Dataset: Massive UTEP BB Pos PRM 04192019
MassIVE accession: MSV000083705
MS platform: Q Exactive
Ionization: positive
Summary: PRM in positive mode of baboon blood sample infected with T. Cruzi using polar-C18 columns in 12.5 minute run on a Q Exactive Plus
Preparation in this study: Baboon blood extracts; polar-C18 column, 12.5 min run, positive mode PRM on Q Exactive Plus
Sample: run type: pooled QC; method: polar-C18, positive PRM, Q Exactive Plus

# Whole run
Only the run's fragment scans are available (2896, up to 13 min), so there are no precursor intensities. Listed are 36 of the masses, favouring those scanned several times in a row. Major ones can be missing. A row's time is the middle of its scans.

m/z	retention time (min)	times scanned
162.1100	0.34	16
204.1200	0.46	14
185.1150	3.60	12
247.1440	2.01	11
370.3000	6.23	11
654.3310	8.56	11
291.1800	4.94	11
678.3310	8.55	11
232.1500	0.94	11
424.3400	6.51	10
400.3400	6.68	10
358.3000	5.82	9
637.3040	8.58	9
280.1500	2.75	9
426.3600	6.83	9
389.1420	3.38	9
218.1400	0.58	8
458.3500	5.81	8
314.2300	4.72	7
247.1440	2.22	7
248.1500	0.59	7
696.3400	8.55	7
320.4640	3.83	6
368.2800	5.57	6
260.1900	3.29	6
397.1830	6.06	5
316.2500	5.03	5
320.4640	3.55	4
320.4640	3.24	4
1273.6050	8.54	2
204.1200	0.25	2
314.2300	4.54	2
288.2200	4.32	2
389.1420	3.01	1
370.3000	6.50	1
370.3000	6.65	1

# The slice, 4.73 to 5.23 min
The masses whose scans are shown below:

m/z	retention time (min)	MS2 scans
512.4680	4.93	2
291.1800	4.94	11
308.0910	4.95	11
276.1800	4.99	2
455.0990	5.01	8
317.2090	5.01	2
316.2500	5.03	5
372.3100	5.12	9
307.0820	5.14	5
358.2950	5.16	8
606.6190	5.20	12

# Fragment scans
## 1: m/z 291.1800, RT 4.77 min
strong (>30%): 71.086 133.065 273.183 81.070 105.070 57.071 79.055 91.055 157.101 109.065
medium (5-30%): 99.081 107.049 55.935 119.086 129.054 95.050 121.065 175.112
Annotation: C14H27O6+; most likely C14H26O6 as [M+H]+. No structure assigned. This scan alone may not settle the call. (p = 0.91).
Possible structures for C14H26O6 [M+H]+ (probability):
- 6-[2-(2-butoxyethoxy)ethoxy]-6-oxohexanoic acid, CCCCOCCOCCOC(=O)CCCCC(=O)O: 0.42
- other: 0.58
Fragment ions:
- 57.071 = C4H9+
- 71.086 = C5H11+
- 79.055 = C6H7+
- 81.070 = C6H9+
- 91.055 = C7H7+
- 95.050 = C6H7O+
- 99.081 = C6H11O+ (loss of C8H16O5)
- 105.070 = C8H9+
- 107.049 = C7H7O+
- 109.065 = C7H9O+
- 119.086 = C9H11+
- 121.065 = C8H9O+
- 129.054 = C6H9O3+ (loss of C8H18O3)
- 133.065 = C9H9O+
- 157.101 = C12H13+
- 175.112 = C12H15O+

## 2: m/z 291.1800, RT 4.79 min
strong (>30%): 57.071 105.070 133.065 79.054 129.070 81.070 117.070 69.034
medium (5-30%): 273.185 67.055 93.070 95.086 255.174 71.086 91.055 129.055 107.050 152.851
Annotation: C14H27O6+; most likely C14H26O6 as [M+H]+. No structure assigned. This scan alone may not settle the call. (p = 0.93).
Possible structures for C14H26O6 [M+H]+ (probability):
- 6-[2-(2-butoxyethoxy)ethoxy]-6-oxohexanoic acid, CCCCOCCOCCOC(=O)CCCCC(=O)O: 0.42
- other: 0.58
Fragment ions:
- 57.071 = C4H9+
- 67.055 = C5H7+
- 69.034 = C4H5O+
- 71.086 = C5H11+
- 79.054 = C6H7+
- 81.070 = C6H9+
- 91.055 = C7H7+
- 93.070 = C7H9+
- 95.086 = C7H11+ (loss of C7H16O6)
- 105.070 = C8H9+
- 107.050 = C7H7O+
- 117.070 = C9H9+
- 129.055 = C6H9O3+ (loss of C8H18O3)
- 129.070 = C10H9+
- 133.065 = C9H9O+

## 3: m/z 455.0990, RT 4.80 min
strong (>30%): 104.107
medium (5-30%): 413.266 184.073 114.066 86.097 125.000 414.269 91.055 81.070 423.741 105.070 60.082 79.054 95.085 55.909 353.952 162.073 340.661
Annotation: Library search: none. No formula scored well. By mass alone: 105.070 C8H9+, 104.107 C5H14NO+, 91.055 C7H7+, 86.097 C5H12N+, 81.070 C6H9+, 79.054 C6H7+, 60.082 C3H10N+. Possible markers: 104.107 (choline).

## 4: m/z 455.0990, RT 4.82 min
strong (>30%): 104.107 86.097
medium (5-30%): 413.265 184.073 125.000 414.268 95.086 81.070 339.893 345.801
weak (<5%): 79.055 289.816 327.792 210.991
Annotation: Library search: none. No formula scored well. By mass alone: 104.107 C5H14NO+, 95.086 C7H11+, 86.097 C5H12N+, 81.070 C6H9+. Possible markers: 104.107 (choline).

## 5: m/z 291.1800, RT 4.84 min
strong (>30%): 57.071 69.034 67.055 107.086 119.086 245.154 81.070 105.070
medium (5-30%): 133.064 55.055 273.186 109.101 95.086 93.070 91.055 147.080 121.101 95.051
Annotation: C14H27O6+; most likely C14H26O6 as [M+H]+. No structure assigned. (p = 0.78).
Fragment ions:
- 55.055 = C4H7+
- 57.071 = C4H9+
- 67.055 = C5H7+
- 69.034 = C4H5O+
- 81.070 = C6H9+
- 91.055 = C7H7+
- 93.070 = C7H9+
- 95.051 = C6H7O+
- 95.086 = C7H11+ (loss of C7H16O6)
- 105.070 = C8H9+
- 107.086 = C8H11+
- 109.101 = C8H13+ (loss of C6H14O6)
- 119.086 = C9H11+
- 121.101 = C9H13+
- 133.064 = C9H9O+
- 147.080 = C10H11O+

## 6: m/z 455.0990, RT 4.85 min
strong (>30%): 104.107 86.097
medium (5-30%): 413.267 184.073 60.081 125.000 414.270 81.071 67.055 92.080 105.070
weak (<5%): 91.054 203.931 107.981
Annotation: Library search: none. No formula scored well. By mass alone: 105.070 C8H9+, 104.107 C5H14NO+, 86.097 C5H12N+, 81.071 C6H9+, 67.055 C5H7+, 60.081 C3H10N+. Possible markers: 104.107 (choline).

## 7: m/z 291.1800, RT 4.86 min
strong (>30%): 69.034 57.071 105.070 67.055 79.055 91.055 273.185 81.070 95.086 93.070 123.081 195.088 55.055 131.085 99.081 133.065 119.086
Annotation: C14H27O6+; most likely C14H26O6 as [M+H]+. No structure assigned. (p = 0.79).
Fragment ions:
- 55.055 = C4H7+
- 57.071 = C4H9+
- 67.055 = C5H7+
- 69.034 = C4H5O+
- 79.055 = C6H7+
- 81.070 = C6H9+
- 91.055 = C7H7+
- 93.070 = C7H9+
- 95.086 = C7H11+ (loss of C7H16O6)
- 99.081 = C6H11O+ (loss of C8H16O5)
- 105.070 = C8H9+
- 119.086 = C9H11+
- 123.081 = C8H11O+
- 131.085 = C10H11+
- 133.065 = C9H9O+
- 195.088 = C7H15O6+ (loss of C7H12)

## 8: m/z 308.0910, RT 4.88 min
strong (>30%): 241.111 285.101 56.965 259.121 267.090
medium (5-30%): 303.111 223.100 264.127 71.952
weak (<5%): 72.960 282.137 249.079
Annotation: Reads as metal adduct ion. (p = 0.63)

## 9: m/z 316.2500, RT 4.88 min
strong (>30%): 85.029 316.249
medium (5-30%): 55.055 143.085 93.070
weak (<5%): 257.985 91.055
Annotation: Best ion formula, uncertain: C17H34NO4+. (p = 0.69).
Fragment ions:
- 55.055 = C4H7+
- 85.029 = C4H5O2+
- 91.055 = C7H7+
- 93.070 = C7H9+
- 143.085 = C11H11+
- 316.249 = C17H34NO4+ precursor

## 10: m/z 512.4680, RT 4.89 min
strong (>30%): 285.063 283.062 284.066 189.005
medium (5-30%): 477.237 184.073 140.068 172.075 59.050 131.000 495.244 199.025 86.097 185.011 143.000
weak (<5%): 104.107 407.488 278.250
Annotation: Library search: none. No formula scored well. By mass alone: 86.097 C5H12N+, 59.050 C3H7O+.

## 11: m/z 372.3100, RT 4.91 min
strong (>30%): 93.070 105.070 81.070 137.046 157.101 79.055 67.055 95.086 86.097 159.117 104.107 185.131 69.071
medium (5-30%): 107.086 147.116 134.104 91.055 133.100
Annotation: Ion formula C21H42NO4+; adduct and structure open. This scan alone may not settle the call. (p = 0.94).
Fragment ions:
- 67.055 = C5H7+
- 69.071 = C5H9+
- 79.055 = C6H7+
- 81.070 = C6H9+
- 86.097 = C5H12N+
- 91.055 = C7H7+
- 93.070 = C7H9+
- 95.086 = C7H11+
- 104.107 = C5H14NO+
- 105.070 = C8H9+
- 107.086 = C8H11+
- 133.100 = C10H13+
- 147.116 = C11H15+
- 157.101 = C12H13+
- 159.117 = C12H15+
- 185.131 = C14H17+

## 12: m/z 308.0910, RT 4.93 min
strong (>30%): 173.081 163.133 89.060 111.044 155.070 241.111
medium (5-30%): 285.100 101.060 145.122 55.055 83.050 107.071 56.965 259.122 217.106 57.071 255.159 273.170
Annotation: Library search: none. No formula scored well. By mass alone: 107.071 C4H11O3+, 89.060 C4H9O2+, 57.071 C4H9+, 55.055 C4H7+. Possible markers: 89.060 (polyethylene glycol unit).

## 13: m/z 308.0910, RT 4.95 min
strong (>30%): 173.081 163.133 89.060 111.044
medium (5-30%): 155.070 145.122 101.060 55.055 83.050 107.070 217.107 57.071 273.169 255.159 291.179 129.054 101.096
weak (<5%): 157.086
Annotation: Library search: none. Ranked ion formulas (unconfirmed): C10H18N3O6S+, score 0.21. By mass alone: 107.070 C4H11O3+, 89.060 C4H9O2+, 57.071 C4H9+, 55.055 C4H7+. Possible markers: 89.060 (polyethylene glycol unit).

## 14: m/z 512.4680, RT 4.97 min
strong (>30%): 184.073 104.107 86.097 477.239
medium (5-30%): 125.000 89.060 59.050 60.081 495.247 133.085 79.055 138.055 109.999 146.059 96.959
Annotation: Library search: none. No formula scored well. By mass alone: 104.107 C5H14NO+, 89.060 C4H9O2+, 86.097 C5H12N+, 79.055 C6H7+, 60.081 C3H10N+, 59.050 C3H7O+. Possible markers: 104.107 (choline), 89.060 (polyethylene glycol unit).

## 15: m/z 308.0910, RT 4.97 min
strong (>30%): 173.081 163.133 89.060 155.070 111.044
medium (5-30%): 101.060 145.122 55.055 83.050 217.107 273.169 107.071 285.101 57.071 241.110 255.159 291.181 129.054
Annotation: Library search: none. Ranked ion formulas (unconfirmed): C10H18N3O6S+, score 0.14. By mass alone: 107.071 C4H11O3+, 89.060 C4H9O2+, 57.071 C4H9+, 55.055 C4H7+. Possible markers: 89.060 (polyethylene glycol unit).

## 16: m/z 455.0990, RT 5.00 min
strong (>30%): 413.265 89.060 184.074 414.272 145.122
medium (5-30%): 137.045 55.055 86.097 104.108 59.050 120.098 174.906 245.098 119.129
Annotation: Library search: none. No formula scored well. By mass alone: 119.129 C4H15N4+, 104.108 C5H14NO+, 89.060 C4H9O2+, 86.097 C5H12N+, 59.050 C3H7O+, 55.055 C4H7+. Possible markers: 104.108 (choline), 89.060 (polyethylene glycol unit).

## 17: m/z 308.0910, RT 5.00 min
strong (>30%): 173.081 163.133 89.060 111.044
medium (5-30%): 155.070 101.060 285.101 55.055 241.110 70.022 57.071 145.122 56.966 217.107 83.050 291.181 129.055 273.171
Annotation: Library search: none. No formula scored well. By mass alone: 89.060 C4H9O2+, 57.071 C4H9+, 55.055 C4H7+. Possible markers: 89.060 (polyethylene glycol unit).

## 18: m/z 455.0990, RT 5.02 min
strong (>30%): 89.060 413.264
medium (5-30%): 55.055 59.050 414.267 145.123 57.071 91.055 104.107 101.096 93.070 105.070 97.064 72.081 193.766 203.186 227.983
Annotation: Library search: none. No formula scored well. By mass alone: 105.070 C8H9+, 104.107 C5H14NO+, 93.070 C7H9+, 91.055 C7H7+, 89.060 C4H9O2+, 72.081 C4H10N+, 59.050 C3H7O+, 57.071 C4H9+, 55.055 C4H7+. Possible markers: 104.107 (choline), 91.055 (benzyl or tropylium), 89.060 (polyethylene glycol unit).

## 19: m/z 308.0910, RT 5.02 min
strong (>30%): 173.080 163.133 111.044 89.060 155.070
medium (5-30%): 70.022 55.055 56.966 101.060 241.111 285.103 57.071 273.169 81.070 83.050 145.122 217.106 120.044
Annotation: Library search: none. No formula scored well. By mass alone: 89.060 C4H9O2+, 81.070 C6H9+, 57.071 C4H9+, 55.055 C4H7+. Possible markers: 89.060 (polyethylene glycol unit).

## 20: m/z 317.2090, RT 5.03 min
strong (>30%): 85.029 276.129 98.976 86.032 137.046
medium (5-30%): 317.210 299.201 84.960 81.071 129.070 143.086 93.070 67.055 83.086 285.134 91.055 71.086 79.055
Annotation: Ion formula C20H29O3+; adduct and structure open. This scan alone may not settle the call.

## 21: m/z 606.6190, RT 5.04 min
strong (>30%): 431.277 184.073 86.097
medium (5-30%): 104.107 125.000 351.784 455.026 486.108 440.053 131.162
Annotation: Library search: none. No formula scored well. By mass alone: 104.107 C5H14NO+, 86.097 C5H12N+. Possible markers: 104.107 (choline).

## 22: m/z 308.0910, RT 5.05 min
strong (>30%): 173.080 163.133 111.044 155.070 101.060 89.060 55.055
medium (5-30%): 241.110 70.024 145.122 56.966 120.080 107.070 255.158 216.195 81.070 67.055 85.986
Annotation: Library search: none. Ranked ion formulas (unconfirmed): C10H18N3O6S+, score 0.16. By mass alone: 107.070 C4H11O3+, 89.060 C4H9O2+, 81.070 C6H9+, 67.055 C5H7+, 55.055 C4H7+. Possible markers: 89.060 (polyethylene glycol unit).

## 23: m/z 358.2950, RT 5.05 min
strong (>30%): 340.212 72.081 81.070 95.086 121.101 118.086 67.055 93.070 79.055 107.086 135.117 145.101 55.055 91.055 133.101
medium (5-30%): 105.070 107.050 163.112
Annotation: Best ion formula, uncertain: C20H40NO4+. This scan alone may not settle the call. (p = 0.86).
Fragment ions:
- 55.055 = C4H7+
- 67.055 = C5H7+
- 72.081 = C4H10N+
- 79.055 = C6H7+
- 81.070 = C6H9+
- 91.055 = C7H7+
- 93.070 = C7H9+
- 95.086 = C7H11+
- 105.070 = C8H9+
- 107.050 = C7H7O+
- 107.086 = C8H11+
- 118.086 = C5H12NO2+
- 121.101 = C9H13+
- 133.101 = C10H13+
- 135.117 = C10H15+
- 145.101 = C11H13+
- 163.112 = C11H15O+

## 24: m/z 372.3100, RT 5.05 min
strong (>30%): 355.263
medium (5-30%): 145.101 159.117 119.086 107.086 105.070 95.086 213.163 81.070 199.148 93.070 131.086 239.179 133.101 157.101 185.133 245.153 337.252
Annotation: Ion formula C21H42NO4+; adduct and structure open. This scan alone may not settle the call. Much of the strong signal is not assigned to this ion.

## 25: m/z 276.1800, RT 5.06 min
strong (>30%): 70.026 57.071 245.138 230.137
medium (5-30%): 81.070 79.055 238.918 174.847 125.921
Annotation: Ion formula C13H26NO5+; adduct and structure open. This scan alone may not settle the call.

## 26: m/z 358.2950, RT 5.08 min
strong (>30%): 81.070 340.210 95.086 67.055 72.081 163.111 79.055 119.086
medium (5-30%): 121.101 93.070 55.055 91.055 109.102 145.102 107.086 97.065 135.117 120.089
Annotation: Best ion formula, uncertain: C20H40NO4+. This scan alone may not settle the call. (p = 0.77).
Fragment ions:
- 55.055 = C4H7+
- 67.055 = C5H7+
- 79.055 = C6H7+
- 81.070 = C6H9+
- 91.055 = C7H7+
- 93.070 = C7H9+
- 95.086 = C7H11+
- 97.065 = C6H9O+
- 107.086 = C8H11+
- 109.102 = C8H13+
- 119.086 = C9H11+
- 121.101 = C9H13+
- 135.117 = C10H15+
- 145.102 = C11H13+
- 163.111 = C11H15O+

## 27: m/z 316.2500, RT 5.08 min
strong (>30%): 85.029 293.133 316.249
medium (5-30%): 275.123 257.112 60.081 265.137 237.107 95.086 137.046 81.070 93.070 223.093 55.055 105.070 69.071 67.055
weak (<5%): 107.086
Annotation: Ion formula C17H34NO4+; adduct and structure open. This scan alone may not settle the call.

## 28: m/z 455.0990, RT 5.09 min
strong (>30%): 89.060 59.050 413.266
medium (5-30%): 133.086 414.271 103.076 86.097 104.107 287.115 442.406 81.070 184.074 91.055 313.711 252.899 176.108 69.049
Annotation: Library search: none. No formula scored well. By mass alone: 104.107 C5H14NO+, 91.055 C7H7+, 89.060 C4H9O2+, 86.097 C5H12N+, 81.070 C6H9+, 59.050 C3H7O+. Possible markers: 104.107 (choline), 89.060 (polyethylene glycol unit).

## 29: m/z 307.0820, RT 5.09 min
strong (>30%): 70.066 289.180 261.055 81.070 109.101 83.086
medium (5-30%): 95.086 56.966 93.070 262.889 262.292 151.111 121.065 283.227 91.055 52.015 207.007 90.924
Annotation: Best ion formula, uncertain: C16H11N4O3+. This spectrum alone may not be enough to confirm it.

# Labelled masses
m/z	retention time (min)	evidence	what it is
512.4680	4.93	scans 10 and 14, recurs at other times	unlabelled (perhaps background, or a peak's tail)
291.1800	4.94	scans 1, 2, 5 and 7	probably C14H26O6 [M+H]+
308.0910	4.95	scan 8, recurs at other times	probably a metal adduct ion (perhaps background, or a peak's tail)
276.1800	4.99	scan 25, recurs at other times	probably C13H26NO5+ (perhaps background, or a peak's tail)
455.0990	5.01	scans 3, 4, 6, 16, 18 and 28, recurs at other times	unlabelled (perhaps background, or a peak's tail)
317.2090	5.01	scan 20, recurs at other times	probably C20H29O3+ (perhaps background, or a peak's tail)
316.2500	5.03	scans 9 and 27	tentatively C17H34NO4+
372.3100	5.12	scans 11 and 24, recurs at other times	probably C21H42NO4+ (perhaps background, or a peak's tail)
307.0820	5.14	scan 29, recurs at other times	tentatively C16H11N4O3+ (perhaps background, or a peak's tail)
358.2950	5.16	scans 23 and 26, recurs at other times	tentatively C20H40NO4+ (perhaps background, or a peak's tail)
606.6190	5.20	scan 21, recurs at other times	unlabelled (perhaps background, or a peak's tail)